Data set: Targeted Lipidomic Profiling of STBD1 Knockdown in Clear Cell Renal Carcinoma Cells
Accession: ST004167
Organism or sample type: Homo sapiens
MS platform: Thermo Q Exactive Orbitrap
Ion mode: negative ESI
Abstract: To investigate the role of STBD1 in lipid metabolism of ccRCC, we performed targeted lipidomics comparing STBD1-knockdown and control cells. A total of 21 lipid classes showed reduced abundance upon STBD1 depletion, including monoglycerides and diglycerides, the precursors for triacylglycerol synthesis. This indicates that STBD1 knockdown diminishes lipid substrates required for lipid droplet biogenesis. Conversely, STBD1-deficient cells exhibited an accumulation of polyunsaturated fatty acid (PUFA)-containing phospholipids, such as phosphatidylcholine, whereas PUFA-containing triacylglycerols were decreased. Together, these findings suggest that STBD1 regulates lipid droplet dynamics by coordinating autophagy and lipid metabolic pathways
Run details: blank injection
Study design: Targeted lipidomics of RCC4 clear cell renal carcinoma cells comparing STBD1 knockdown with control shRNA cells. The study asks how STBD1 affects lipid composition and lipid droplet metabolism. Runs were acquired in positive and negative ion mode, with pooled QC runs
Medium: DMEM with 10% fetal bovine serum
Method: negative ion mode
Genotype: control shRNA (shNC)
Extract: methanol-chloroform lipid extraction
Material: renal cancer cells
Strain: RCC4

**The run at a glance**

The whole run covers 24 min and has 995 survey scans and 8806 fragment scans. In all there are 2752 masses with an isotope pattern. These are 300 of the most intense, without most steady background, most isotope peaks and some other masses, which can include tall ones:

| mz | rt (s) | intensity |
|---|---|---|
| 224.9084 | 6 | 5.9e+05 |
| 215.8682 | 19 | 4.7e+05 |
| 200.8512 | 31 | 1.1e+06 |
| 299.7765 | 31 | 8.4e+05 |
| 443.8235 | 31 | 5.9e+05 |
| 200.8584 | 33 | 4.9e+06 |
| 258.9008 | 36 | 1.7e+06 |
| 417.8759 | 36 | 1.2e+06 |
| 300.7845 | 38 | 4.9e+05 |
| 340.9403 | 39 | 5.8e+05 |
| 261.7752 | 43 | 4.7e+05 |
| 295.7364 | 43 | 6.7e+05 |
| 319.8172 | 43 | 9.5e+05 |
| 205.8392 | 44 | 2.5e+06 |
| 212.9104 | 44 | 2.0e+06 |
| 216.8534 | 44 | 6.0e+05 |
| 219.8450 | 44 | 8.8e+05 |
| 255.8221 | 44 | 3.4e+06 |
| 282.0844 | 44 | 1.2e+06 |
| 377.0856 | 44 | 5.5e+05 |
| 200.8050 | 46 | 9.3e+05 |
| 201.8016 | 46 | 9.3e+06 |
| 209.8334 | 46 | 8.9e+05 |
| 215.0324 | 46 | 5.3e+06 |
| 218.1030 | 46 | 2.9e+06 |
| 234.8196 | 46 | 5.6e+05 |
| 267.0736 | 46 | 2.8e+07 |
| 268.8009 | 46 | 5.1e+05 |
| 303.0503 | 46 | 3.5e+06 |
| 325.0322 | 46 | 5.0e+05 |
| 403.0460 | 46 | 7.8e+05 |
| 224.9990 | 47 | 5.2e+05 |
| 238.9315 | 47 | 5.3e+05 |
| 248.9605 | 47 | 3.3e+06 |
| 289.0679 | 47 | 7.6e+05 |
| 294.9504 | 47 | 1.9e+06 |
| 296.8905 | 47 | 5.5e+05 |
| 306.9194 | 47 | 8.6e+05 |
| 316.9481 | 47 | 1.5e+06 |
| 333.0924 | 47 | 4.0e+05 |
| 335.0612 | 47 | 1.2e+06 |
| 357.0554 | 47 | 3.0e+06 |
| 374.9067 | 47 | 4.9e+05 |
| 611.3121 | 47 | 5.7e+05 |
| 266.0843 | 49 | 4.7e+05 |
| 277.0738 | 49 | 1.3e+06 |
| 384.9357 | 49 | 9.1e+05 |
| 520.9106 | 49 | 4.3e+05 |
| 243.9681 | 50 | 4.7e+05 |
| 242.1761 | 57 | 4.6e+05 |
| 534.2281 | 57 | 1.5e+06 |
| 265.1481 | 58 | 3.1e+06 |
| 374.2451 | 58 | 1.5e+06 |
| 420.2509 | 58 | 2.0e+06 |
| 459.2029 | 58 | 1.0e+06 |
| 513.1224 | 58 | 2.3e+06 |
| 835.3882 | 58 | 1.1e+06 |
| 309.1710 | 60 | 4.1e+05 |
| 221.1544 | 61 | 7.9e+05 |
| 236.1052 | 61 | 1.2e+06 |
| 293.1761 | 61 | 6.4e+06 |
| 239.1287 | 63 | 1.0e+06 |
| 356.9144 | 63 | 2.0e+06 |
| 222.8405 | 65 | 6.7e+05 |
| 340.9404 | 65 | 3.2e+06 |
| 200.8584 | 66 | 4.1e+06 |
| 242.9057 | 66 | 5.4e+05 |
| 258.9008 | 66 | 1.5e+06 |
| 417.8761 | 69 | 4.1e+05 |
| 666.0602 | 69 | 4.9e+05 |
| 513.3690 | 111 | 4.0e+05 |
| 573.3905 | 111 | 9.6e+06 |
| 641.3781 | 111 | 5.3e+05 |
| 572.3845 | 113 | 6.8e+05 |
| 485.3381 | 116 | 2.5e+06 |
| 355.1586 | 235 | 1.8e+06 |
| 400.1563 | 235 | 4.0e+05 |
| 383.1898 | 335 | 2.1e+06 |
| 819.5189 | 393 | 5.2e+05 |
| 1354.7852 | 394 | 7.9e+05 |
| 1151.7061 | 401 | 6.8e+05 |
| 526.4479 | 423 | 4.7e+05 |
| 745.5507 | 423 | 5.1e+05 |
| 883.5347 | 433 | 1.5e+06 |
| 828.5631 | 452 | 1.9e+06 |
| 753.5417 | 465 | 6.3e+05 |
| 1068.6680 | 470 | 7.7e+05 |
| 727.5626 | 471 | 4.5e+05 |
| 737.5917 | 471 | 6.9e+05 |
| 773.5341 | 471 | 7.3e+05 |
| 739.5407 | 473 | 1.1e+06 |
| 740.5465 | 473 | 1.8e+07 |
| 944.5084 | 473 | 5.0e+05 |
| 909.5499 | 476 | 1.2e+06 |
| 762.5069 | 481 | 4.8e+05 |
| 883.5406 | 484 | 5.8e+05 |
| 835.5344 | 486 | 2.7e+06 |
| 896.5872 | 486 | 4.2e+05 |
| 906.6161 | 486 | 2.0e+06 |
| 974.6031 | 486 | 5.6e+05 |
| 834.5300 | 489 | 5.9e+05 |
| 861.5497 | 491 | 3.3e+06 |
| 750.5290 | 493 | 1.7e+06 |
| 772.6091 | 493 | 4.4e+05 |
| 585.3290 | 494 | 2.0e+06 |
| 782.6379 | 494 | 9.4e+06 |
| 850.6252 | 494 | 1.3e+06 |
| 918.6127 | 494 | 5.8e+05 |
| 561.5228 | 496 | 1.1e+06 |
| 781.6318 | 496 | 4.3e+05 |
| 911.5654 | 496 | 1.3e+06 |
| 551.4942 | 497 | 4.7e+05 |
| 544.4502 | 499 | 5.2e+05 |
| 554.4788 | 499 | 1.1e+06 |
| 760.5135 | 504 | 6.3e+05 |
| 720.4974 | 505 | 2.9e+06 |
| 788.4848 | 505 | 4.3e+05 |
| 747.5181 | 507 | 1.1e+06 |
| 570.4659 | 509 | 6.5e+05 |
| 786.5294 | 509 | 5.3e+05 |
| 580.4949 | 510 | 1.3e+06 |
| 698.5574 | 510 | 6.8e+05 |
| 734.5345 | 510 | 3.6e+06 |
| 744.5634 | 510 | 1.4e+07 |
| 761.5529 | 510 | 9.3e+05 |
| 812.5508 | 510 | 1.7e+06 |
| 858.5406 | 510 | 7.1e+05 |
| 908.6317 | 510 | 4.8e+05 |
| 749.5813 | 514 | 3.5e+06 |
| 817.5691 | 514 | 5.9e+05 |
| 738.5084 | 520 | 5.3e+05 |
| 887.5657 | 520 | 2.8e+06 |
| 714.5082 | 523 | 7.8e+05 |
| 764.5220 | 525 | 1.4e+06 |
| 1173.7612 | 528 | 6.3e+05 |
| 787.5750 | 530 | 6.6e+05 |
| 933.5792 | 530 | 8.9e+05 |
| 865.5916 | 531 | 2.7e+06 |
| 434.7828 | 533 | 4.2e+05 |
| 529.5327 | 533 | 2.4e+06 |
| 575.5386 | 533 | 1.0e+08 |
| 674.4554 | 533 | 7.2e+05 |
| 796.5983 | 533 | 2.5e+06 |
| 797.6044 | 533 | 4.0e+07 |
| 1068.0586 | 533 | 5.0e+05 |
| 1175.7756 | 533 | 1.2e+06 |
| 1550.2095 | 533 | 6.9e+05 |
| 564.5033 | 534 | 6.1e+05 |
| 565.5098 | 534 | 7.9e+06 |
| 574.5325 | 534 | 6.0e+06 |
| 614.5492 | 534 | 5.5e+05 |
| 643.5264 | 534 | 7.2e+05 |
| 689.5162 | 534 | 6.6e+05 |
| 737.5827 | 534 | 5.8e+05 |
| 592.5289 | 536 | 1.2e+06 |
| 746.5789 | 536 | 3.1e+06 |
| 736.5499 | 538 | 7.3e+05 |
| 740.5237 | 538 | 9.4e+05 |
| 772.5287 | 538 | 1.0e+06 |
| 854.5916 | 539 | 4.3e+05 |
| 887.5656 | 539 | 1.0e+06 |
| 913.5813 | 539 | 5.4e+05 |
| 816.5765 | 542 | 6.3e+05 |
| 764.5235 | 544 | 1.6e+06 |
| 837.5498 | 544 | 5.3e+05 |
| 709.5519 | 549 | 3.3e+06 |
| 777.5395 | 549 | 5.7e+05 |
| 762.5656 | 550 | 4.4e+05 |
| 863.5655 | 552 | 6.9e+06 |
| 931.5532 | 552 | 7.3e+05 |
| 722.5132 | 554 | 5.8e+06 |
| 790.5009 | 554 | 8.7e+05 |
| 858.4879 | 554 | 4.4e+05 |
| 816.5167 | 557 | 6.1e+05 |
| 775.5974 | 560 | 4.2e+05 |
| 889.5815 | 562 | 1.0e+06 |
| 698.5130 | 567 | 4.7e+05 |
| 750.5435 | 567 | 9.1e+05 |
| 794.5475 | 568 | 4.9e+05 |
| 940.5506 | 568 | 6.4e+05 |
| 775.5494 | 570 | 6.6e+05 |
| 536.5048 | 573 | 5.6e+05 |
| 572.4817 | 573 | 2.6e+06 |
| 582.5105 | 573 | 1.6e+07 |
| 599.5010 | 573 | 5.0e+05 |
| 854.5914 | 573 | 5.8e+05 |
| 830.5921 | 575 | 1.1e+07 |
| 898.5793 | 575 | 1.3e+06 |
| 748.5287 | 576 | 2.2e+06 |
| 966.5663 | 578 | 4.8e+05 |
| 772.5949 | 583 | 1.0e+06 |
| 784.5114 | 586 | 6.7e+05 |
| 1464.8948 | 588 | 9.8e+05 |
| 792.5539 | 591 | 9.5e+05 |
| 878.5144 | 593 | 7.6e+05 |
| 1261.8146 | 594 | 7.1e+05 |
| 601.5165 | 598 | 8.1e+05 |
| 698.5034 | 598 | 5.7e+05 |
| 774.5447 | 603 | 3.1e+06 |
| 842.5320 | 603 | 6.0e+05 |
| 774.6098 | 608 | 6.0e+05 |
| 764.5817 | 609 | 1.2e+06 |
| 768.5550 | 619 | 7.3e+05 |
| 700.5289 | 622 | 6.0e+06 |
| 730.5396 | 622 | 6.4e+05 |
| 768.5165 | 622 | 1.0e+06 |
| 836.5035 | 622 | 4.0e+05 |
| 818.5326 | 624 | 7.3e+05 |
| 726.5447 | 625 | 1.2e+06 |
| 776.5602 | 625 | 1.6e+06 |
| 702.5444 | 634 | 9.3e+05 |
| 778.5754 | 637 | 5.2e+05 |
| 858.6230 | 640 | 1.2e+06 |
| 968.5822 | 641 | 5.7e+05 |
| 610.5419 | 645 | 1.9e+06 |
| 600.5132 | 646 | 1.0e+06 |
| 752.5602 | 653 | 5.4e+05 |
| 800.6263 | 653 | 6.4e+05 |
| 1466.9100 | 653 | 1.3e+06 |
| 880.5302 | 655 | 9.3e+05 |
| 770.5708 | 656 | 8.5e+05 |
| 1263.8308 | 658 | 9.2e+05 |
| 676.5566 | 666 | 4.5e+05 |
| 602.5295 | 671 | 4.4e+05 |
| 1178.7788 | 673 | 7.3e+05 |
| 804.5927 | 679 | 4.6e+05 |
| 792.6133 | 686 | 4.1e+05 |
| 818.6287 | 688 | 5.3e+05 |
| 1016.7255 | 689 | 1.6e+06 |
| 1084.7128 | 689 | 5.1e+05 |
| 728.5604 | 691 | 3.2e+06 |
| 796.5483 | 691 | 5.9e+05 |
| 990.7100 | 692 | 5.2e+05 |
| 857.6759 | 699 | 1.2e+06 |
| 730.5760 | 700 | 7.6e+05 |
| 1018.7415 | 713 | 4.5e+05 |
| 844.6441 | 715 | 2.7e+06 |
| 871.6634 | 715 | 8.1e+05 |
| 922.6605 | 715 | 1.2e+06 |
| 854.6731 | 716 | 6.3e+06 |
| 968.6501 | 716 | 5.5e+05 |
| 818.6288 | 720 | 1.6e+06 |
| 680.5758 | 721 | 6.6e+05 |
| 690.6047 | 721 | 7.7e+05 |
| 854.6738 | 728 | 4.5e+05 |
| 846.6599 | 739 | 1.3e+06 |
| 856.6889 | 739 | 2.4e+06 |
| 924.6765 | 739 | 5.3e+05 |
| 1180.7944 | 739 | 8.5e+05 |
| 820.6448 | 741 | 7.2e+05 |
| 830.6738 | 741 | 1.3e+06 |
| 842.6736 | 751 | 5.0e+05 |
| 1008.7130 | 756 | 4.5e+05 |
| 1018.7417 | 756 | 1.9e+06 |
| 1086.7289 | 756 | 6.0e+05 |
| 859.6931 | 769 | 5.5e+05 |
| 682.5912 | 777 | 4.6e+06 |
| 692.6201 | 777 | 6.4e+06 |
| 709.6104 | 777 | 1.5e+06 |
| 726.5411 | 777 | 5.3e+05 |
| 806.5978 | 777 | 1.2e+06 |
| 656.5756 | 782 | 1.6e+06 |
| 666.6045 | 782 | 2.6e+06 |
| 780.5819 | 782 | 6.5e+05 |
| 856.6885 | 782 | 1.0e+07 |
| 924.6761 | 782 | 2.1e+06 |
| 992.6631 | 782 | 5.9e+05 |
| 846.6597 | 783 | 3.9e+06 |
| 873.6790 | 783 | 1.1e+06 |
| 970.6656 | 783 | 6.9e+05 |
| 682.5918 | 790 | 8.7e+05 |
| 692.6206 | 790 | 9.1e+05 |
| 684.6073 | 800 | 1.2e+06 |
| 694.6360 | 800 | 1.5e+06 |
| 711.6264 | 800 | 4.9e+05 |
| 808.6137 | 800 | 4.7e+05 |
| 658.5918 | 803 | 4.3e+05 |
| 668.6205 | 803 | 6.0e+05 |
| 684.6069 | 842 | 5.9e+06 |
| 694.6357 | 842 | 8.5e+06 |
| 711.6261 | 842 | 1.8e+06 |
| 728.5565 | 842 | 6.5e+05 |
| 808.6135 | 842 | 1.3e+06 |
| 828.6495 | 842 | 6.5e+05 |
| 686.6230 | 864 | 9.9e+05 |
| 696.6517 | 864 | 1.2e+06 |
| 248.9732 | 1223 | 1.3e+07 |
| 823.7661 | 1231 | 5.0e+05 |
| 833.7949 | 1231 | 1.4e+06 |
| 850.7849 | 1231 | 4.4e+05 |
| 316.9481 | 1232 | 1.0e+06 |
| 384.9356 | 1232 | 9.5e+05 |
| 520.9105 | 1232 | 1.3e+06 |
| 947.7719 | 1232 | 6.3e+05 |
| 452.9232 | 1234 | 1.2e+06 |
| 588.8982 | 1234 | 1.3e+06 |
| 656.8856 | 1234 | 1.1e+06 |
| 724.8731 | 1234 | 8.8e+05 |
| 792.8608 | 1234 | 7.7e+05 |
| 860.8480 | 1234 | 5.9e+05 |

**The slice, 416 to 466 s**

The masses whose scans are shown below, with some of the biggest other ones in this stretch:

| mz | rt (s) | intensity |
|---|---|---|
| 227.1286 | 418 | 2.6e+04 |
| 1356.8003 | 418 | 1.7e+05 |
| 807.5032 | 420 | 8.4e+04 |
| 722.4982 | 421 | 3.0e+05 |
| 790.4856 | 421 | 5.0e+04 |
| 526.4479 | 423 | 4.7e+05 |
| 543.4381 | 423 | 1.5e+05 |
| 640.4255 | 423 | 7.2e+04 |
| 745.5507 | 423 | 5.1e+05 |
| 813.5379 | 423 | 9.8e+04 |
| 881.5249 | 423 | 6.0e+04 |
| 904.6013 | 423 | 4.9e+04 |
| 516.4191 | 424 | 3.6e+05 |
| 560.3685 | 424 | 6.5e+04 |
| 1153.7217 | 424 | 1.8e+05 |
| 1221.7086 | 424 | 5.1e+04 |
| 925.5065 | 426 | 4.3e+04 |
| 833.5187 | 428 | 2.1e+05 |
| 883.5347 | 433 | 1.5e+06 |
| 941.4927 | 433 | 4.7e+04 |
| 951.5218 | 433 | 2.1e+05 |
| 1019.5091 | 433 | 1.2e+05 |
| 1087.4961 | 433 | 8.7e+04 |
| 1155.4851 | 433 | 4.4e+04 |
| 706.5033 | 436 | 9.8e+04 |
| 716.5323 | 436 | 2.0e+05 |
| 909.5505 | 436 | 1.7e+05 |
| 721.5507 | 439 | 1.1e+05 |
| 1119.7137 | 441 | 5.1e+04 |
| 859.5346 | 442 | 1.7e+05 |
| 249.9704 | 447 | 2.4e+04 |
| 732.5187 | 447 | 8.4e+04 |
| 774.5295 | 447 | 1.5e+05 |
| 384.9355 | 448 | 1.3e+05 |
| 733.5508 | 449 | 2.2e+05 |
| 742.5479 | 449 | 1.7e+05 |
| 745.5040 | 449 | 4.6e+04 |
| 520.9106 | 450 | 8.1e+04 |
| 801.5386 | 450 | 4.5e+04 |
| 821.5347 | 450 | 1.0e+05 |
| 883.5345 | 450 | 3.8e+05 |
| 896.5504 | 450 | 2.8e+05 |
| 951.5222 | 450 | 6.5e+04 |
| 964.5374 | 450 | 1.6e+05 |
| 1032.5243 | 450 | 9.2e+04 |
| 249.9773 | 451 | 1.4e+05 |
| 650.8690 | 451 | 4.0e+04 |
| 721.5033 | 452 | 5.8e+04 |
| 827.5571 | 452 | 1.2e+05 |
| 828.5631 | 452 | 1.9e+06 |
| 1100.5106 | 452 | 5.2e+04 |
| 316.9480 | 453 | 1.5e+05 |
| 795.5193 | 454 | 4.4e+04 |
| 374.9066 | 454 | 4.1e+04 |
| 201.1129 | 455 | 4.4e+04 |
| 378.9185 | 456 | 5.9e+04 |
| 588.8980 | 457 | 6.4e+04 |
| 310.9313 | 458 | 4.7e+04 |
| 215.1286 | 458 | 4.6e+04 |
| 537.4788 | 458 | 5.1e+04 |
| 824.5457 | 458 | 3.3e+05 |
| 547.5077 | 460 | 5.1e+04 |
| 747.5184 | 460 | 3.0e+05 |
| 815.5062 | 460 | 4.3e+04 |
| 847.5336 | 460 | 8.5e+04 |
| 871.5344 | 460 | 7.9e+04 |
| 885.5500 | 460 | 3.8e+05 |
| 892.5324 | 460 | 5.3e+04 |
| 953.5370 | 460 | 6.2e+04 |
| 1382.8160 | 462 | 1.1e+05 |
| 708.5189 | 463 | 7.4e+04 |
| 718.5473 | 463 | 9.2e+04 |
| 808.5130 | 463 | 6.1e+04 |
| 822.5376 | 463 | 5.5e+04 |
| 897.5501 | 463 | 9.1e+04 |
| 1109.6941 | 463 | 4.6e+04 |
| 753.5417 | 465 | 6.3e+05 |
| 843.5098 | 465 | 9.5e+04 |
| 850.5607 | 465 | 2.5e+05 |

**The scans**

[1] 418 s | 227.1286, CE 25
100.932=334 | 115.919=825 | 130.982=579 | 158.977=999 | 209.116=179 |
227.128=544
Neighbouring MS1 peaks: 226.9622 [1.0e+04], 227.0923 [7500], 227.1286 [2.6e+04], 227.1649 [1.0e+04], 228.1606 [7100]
Reads as inorganic or metal-containing ion. (p = 0.80) The spectrum may be mixed.

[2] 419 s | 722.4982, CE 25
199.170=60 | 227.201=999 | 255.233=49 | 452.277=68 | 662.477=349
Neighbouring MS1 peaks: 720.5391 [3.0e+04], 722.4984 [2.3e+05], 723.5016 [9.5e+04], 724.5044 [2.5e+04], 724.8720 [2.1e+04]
Level 3: PC 14:0_14:0 | C36H72NO8P | [M+HCOO]-.
Peak assignments: 199.170 = C12H23O2-; 227.201 = C14H27O2-; 255.233 = C16H31O2-; 452.277 = C21H43NO7P-; 662.477 = C35H69NO8P- loss of C2H4O2

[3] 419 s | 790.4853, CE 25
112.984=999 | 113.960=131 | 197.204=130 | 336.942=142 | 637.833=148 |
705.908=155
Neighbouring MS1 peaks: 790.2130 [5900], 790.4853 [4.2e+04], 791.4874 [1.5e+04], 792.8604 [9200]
Elutes with scan 2, and together they fit one molecule, C36H72NO8P, as [M+HCOO]- there and [M+HCOO+HCOONa]- here. So this ion is probably C38H74NNaO12P-.

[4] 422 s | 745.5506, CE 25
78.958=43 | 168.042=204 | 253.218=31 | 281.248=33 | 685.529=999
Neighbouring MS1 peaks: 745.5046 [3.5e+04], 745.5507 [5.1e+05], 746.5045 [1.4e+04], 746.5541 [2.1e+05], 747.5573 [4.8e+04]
Lipid: SM 34:2;O2 (C39H77N2O6P, [M+HCOO]-).
Peak assignments: 168.042 = C4H11NO4P-; 685.529 = C38H74N2O6P- loss of C2H4O2

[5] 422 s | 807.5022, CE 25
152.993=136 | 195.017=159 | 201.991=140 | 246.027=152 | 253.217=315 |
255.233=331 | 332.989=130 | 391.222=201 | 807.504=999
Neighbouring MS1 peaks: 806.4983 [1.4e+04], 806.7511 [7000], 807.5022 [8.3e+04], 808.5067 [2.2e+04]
Ion C41H76O13P-, likely [M-H]- of C41H77O13P; structure open. (p = 0.72). Class: Glycerophospholipids.
Peak assignments: 253.217 = C16H29O2-; 255.233 = C16H31O2-; 807.504 = C41H76O13P- (precursor)

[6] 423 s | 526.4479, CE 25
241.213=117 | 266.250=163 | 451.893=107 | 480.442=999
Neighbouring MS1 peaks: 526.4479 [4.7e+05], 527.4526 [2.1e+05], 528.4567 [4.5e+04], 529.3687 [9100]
The ion is C31H60NO5-. (p = 0.99). Class: Sphingolipids.
Peak assignments: 266.250 = C17H32NO-; 480.442 = C30H58NO3- loss of CH2O2

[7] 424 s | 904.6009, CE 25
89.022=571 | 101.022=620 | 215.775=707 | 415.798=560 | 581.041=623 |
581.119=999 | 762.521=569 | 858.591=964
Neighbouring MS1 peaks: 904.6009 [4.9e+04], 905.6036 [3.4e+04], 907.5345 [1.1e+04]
Ion formula probably C47H86NO15-. Some main peaks are unassigned, so the spectrum may be mixed.

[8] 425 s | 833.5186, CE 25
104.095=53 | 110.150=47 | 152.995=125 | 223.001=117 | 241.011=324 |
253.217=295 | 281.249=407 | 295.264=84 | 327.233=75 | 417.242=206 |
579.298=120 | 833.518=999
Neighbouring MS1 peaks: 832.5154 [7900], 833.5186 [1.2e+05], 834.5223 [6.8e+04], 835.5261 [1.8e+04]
[M-H]- of PI 16:1_18:1, C43H79O13P (rule-based lipid annotation).
Peak assignments: 152.995 = C3H6O5P-; 223.001 = C6H8O7P-; 241.011 = C6H10O8P-; 253.217 = C16H29O2-; 281.249 = C18H33O2-; 295.264 = C19H35O2-; 327.233 = C22H31O2-; 417.242 = C21H38O6P-; 833.518 = C43H78O13P- (precursor)

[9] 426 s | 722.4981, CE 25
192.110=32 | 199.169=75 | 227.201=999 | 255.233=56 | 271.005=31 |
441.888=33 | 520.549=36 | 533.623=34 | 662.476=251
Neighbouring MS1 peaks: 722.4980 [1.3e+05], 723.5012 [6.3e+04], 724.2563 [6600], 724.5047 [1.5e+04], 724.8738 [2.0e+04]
Level 3: PC 14:0_14:0 | C36H72NO8P | [M+HCOO]-. Branching and the place of the chain on the backbone are not determined.
Peak assignments: 199.169 = C12H23O2-; 227.201 = C14H27O2-; 255.233 = C16H31O2-; 662.476 = C35H69NO8P- loss of C2H4O2

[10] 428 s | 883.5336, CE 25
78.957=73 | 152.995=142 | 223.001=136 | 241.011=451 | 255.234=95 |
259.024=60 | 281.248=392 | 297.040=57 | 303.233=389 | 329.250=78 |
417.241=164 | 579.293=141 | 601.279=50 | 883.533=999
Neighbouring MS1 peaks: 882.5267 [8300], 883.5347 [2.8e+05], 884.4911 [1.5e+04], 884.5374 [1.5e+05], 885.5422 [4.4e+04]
phosphatidylinositol; PI 18:1_20:4; C47H81O13P; [M-H]-.
Peak assignments: 223.001 = C6H8O7P-; 241.011 = C6H10O8P-; 255.234 = C16H31O2-; 259.024 = C13H7O6-; 281.248 = C18H33O2-; 297.040 = C16H9O6-; 303.233 = C20H31O2-; 417.241 = C21H38O6P-; 579.293 = C27H48O11P-; 601.279 = C29H46O11P-; 883.533 = C47H80O13P- (precursor)

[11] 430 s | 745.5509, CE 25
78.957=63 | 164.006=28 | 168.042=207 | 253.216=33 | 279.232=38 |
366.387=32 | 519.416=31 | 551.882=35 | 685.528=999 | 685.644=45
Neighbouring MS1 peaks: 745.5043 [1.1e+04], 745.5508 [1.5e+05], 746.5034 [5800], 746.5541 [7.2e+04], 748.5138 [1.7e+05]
SM 34:2;O2, C39H77N2O6P, [M+HCOO]-; sphingomyelin by its class-specific fragments.
Peak assignments: 168.042 = C4H11NO4P-; 685.528 = C38H74N2O6P- loss of C2H4O2

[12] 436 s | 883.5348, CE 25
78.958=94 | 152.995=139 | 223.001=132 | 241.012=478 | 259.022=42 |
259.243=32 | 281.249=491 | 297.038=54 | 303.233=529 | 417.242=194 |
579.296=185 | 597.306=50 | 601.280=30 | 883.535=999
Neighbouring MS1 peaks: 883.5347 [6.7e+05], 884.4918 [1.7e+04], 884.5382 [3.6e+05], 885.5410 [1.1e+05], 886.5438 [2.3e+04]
phosphatidylinositol; PI 18:1_20:4; C47H81O13P; [M-H]-.
Peak assignments: 152.995 = C3H6O5P-; 223.001 = C6H8O7P-; 241.012 = C6H10O8P-; 259.022 = C6H12O9P-; 259.243 = C19H31-; 281.249 = C18H33O2-; 297.038 = C9H14O9P-; 303.233 = C20H31O2-; 417.242 = C21H38O6P-; 883.535 = C47H80O13P- (precursor)

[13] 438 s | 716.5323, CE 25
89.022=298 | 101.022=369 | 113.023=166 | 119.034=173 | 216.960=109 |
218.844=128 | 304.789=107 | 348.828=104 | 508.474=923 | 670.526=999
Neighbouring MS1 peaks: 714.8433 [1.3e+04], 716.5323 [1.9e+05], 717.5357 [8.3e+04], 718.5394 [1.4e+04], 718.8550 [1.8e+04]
The ion is C39H74NO10-. (p = 0.99). Class: Sphingolipids.
Peak assignments: 508.474 = C32H62NO3-; 670.526 = C38H72NO8- loss of CH2O2

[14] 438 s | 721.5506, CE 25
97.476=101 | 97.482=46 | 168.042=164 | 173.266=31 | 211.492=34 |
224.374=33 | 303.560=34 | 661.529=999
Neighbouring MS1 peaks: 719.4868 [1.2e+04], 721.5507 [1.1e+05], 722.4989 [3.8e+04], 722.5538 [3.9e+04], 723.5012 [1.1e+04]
[M+HCOO]- of SM 32:0;O2, C37H77N2O6P. (p = 0.92).
Peak assignments: 168.042 = C4H11NO4P-; 661.529 = C36H74N2O6P- loss of C2H4O2

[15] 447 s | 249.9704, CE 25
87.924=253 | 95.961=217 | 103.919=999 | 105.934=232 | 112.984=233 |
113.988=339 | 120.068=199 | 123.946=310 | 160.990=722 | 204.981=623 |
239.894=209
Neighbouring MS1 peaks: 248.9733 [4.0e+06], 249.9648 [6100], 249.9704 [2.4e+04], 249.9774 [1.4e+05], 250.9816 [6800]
Reads as inorganic or metal-containing ion. (p = 0.80) The spectrum may be mixed.

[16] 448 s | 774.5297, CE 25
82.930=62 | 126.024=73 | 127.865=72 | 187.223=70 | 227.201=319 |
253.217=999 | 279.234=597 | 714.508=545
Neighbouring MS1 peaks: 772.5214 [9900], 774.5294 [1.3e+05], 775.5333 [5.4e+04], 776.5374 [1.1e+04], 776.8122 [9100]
phosphatidylcholine; PC 16:1_16:1; C40H76NO8P; [M+HCOO]-. Chain lengths come from the fragments; sn-positions and double-bond positions are open.
Peak assignments: 227.201 = C14H27O2-; 253.217 = C16H29O2-; 279.234 = C18H31O2-; 714.508 = C39H73NO8P- loss of C2H4O2

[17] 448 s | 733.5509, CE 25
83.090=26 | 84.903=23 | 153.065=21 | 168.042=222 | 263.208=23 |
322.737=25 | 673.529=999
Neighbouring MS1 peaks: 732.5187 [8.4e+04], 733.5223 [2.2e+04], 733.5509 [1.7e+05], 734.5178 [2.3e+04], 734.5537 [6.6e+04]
SM 33:1;O2, C38H77N2O6P, [M+HCOO]-; sphingomyelin by its class-specific fragments.
Peak assignments: 168.042 = C8H8O4-•; 673.529 = C37H74N2O6P- loss of C2H4O2

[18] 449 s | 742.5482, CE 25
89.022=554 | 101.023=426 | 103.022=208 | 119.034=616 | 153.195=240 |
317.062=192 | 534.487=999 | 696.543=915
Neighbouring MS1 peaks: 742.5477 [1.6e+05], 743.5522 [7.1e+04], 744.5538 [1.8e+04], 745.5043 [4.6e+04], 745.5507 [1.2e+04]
The ion is C41H76NO10-.

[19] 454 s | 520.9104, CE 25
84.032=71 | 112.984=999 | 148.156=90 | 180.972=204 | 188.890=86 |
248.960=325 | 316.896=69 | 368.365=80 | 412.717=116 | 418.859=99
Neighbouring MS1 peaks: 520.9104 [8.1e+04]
Reads as inorganic or metal-containing ion. (p = 0.80)

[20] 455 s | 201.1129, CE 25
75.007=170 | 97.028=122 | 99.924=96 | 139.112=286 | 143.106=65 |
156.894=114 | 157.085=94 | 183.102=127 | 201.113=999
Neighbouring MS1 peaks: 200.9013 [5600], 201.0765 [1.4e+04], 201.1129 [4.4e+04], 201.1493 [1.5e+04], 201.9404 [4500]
Ion formula probably C10H17O4-. This scan alone may not settle the call.

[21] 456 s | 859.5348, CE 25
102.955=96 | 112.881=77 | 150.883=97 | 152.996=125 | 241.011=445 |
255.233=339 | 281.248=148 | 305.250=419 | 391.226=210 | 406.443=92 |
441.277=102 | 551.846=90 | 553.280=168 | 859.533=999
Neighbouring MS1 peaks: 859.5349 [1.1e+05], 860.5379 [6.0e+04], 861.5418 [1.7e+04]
Fragments are those of a phosphatidylinositol. Mass fits PI 16:0_20:3, C45H81O13P, as [M-H]-.
Peak assignments: 152.996 = C3H6O5P-; 241.011 = C6H10O8P-; 255.233 = C16H31O2-; 281.248 = C18H33O2-; 391.226 = C19H36O6P-; 441.277 = C24H42O5P-; 859.533 = C45H80O13P- (precursor)

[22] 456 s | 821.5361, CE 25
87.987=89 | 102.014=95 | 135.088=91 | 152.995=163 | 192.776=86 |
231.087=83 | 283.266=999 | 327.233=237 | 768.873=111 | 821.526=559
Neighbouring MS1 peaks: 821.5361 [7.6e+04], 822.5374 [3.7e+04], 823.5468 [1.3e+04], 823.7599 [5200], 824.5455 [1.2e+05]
The fragments point to phosphatidylglycerol (or its isomer BMP): PG 18:0_22:6, C46H79O10P, [M-H]-.
Peak assignments: 152.995 = C3H6O5P-; 231.087 = C10H15O6-; 327.233 = C22H31O2-; 821.526 = C46H78O10P- (precursor)

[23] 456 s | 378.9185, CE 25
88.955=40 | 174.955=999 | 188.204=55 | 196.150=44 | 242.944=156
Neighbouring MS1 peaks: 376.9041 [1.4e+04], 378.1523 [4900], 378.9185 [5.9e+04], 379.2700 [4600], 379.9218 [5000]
Reads as inorganic or metal-containing ion. (p = 0.65)

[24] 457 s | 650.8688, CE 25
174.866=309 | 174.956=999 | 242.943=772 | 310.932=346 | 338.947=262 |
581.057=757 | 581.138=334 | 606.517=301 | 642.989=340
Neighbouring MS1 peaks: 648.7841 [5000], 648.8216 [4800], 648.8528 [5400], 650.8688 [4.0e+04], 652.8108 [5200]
Reads as inorganic or metal-containing ion. (p = 0.65)

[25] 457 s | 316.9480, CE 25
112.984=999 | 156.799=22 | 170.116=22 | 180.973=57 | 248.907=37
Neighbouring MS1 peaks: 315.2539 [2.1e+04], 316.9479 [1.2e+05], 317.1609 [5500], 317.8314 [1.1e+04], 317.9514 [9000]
Reads as inorganic or metal-containing ion. (p = 0.80)

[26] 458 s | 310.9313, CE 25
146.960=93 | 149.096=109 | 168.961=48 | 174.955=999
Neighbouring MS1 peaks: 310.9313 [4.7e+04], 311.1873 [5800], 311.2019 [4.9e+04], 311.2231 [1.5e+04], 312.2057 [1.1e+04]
Reads as inorganic or metal-containing ion. (p = 0.65) The spectrum may be mixed.

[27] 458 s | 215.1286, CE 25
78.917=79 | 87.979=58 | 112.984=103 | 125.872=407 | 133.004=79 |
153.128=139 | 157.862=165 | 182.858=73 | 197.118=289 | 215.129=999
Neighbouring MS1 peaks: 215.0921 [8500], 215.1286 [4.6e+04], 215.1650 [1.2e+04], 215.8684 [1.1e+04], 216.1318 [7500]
Ion formula probably C11H19O4-. This scan alone may not settle the call.

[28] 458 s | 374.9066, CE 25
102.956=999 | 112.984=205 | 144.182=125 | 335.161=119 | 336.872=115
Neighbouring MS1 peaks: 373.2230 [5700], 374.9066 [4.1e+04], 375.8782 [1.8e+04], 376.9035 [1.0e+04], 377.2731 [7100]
Reads as inorganic or metal-containing ion. (p = 0.65)

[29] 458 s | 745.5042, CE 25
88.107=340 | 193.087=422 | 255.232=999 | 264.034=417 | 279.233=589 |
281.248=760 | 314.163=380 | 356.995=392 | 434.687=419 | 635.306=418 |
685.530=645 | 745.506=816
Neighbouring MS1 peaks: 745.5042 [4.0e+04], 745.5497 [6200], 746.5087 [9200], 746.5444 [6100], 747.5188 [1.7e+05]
Ion formula probably C40H74O10P-. (p = 0.59).
Peak assignments: 193.087 = C11H13O3-; 255.232 = C16H31O2-; 279.233 = C18H31O2-; 281.248 = C18H33O2-; 745.506 = C40H74O10P- (precursor)

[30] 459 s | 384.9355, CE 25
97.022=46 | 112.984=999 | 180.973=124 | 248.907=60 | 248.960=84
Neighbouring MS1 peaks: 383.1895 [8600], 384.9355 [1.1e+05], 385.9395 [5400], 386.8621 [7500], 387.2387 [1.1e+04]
Reads as salt cluster ion (C6O6F9Na2-). (p = 0.96)

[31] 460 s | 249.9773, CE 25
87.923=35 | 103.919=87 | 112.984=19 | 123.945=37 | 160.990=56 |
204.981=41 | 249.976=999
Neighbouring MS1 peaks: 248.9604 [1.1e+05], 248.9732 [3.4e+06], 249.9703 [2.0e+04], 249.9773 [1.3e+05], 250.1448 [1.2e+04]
Reads as inorganic or metal-containing ion. (p = 0.80)

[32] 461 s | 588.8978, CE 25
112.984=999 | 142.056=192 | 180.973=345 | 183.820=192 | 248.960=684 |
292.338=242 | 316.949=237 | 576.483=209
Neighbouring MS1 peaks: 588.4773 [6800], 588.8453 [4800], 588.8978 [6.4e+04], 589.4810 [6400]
Reads as inorganic or metal-containing ion. (p = 0.80)

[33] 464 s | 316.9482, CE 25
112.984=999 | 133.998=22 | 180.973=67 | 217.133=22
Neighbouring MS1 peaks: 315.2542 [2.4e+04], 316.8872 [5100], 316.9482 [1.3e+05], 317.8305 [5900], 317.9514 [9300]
Reads as inorganic or metal-containing ion. (p = 0.65)

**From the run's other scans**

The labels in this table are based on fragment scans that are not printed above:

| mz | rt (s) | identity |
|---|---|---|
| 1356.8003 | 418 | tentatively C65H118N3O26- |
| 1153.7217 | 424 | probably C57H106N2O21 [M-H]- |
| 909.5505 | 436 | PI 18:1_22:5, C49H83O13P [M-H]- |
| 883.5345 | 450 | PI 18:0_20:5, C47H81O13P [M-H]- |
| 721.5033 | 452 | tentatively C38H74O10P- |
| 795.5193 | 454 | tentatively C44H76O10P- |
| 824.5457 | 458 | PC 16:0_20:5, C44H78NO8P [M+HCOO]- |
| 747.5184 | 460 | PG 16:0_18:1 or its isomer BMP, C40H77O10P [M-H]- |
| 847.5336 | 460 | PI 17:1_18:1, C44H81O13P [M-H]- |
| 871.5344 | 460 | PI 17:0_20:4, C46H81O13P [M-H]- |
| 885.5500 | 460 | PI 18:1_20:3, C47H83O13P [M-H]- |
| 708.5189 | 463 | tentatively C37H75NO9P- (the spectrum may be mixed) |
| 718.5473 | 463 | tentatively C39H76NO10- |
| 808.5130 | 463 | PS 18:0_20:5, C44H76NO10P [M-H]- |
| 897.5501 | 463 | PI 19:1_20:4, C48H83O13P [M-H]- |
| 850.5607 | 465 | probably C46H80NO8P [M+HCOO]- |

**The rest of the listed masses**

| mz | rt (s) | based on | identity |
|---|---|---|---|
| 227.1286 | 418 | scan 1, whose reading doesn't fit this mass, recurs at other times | unlabelled (perhaps background, or a peak's tail) |
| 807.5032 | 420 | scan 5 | probably C41H77O13P [M-H]- |
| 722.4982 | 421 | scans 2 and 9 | PC 14:0_14:0, C36H72NO8P [M+HCOO]- |
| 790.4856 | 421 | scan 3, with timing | probably [M+HCOO+HCOONa]- of the molecule that gives 722.4982 (PC 14:0_14:0) |
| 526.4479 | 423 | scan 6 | C31H60NO5-, which with 516.4191 and 543.4381 fits [M+HCOO]- of C30H59NO3 |
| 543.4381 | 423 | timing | probably [M+NO3]- of the molecule that gives 526.4479 (C30H59NO3) |
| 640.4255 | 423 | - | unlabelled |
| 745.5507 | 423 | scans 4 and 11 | SM 34:2;O2, C39H77N2O6P [M+HCOO]- |
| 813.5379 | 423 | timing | probably [M+HCOO+HCOONa]- of the molecule that gives 745.5507 (SM 34:2;O2) |
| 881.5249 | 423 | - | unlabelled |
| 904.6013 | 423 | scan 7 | tentatively C47H86NO15- (the spectrum may be mixed) |
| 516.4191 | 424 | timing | probably [M+Cl]- of the molecule that gives 526.4479 (C30H59NO3) |
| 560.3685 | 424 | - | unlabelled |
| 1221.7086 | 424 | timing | probably [M-H+HCOONa]- of the molecule that gives 1153.7217 (C57H106N2O21) |
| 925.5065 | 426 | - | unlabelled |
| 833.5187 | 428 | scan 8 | PI 16:1_18:1, C43H79O13P [M-H]- |
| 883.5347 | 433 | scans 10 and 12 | PI 18:1_20:4, C47H81O13P [M-H]- |
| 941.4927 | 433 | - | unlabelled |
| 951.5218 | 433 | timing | probably [M-H+HCOONa]- of the molecule that gives 883.5347 (PI 18:1_20:4) |
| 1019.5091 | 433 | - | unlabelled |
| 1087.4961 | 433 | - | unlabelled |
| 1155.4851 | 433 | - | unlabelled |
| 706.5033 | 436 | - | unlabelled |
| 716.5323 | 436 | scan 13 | C39H74NO10- |
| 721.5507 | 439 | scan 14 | SM 32:0;O2, C37H77N2O6P [M+HCOO]- |
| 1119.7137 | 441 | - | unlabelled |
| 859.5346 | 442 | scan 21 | PI 16:0_20:3, C45H81O13P [M-H]- |
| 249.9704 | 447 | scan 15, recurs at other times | probably an inorganic or metal-containing ion (perhaps background, or a peak's tail) |
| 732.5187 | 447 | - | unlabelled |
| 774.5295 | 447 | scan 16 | PC 16:1_16:1, C40H76NO8P [M+HCOO]- |
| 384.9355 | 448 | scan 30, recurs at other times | probably a salt cluster ion (perhaps background, or a peak's tail) |
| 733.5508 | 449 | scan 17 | SM 33:1;O2, C38H77N2O6P [M+HCOO]- |
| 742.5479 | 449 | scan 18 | probably C41H76NO10- |
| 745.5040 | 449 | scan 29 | tentatively C40H74O10P- |
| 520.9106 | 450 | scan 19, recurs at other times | probably an inorganic or metal-containing ion (perhaps background, or a peak's tail) |
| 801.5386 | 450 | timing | probably [M+HCOO+HCOONa]- of the molecule that gives 733.5508 (SM 33:1;O2) |
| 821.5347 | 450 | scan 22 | PG 18:0_22:6 or its isomer BMP, C46H79O10P [M-H]- |
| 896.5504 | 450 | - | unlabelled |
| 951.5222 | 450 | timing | probably [M-H+HCOONa]- of the molecule that gives 883.5345 (PI 18:0_20:5) |
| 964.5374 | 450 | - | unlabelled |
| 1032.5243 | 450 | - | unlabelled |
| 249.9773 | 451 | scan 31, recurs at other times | probably an inorganic or metal-containing ion (perhaps background, or a peak's tail) |
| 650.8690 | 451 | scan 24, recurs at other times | probably an inorganic or metal-containing ion (perhaps background, or a peak's tail) |
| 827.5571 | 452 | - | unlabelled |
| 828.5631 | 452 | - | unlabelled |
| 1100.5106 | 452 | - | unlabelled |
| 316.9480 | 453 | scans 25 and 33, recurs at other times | probably an inorganic or metal-containing ion (perhaps background, or a peak's tail) |
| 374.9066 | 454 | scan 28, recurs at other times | probably an inorganic or metal-containing ion (perhaps background, or a peak's tail) |
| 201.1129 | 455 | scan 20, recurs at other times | tentatively C10H17O4- (perhaps background, or a peak's tail) |
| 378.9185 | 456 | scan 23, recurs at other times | probably an inorganic or metal-containing ion (perhaps background, or a peak's tail) |
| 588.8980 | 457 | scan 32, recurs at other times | probably an inorganic or metal-containing ion (perhaps background, or a peak's tail) |
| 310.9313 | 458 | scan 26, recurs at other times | probably an inorganic or metal-containing ion (perhaps background, or a peak's tail) |
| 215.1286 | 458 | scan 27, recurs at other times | tentatively C11H19O4- (perhaps background, or a peak's tail) |
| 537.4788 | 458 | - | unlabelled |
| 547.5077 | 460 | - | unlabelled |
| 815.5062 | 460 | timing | probably [M-H+HCOONa]- of the molecule that gives 747.5184 (PG 16:0_18:1 or its isomer BMP) |
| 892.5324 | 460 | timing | probably [M+HCOO+HCOONa]- of the molecule that gives 824.5457 (PC 16:0_20:5) |
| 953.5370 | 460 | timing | probably [M-H+HCOONa]- of the molecule that gives 885.5500 (PI 18:1_20:3) |
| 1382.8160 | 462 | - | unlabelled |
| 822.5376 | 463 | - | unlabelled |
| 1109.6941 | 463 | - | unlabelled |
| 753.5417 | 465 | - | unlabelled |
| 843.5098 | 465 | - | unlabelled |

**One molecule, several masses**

- At 421 s, 2 masses probably come from one molecule, PC 14:0_14:0 (C36H72NO8P): 722.4982 [M+HCOO]- and 790.4856 [M+HCOO+HCOONa]-.
- At 423 s, 2 masses probably come from one molecule, SM 34:2;O2 (C39H77N2O6P): 745.5507 [M+HCOO]- and 813.5379 [M+HCOO+HCOONa]-.
- At 423 s, 3 masses probably come from one molecule, C30H59NO3: 526.4479 [M+HCOO]-, 516.4191 [M+Cl]- and 543.4381 [M+NO3]-.
- At 424 s, 2 masses probably come from one molecule, C57H106N2O21: 1153.7217 [M-H]- and 1221.7086 [M-H+HCOONa]-.
- At 433 s, 2 masses probably come from one molecule, PI 18:1_20:4 (C47H81O13P): 883.5347 [M-H]- and 951.5218 [M-H+HCOONa]-.
- At 449 s, 2 masses probably come from one molecule, SM 33:1;O2 (C38H77N2O6P): 733.5508 [M+HCOO]- and 801.5386 [M+HCOO+HCOONa]-.
- At 450 s, 2 masses probably come from one molecule, PI 18:0_20:5 (C47H81O13P): 883.5345 [M-H]- and 951.5222 [M-H+HCOONa]-.
- At 458 s, 2 masses probably come from one molecule, PC 16:0_20:5 (C44H78NO8P): 824.5457 [M+HCOO]- and 892.5324 [M+HCOO+HCOONa]-.
- At 460 s, 2 masses probably come from one molecule, PI 18:1_20:3 (C47H83O13P): 885.5500 [M-H]- and 953.5370 [M-H+HCOONa]-.
- At 460 s, 2 masses probably come from one molecule, PG 16:0_18:1 or its isomer BMP (C40H77O10P): 747.5184 [M-H]- and 815.5062 [M-H+HCOONa]-.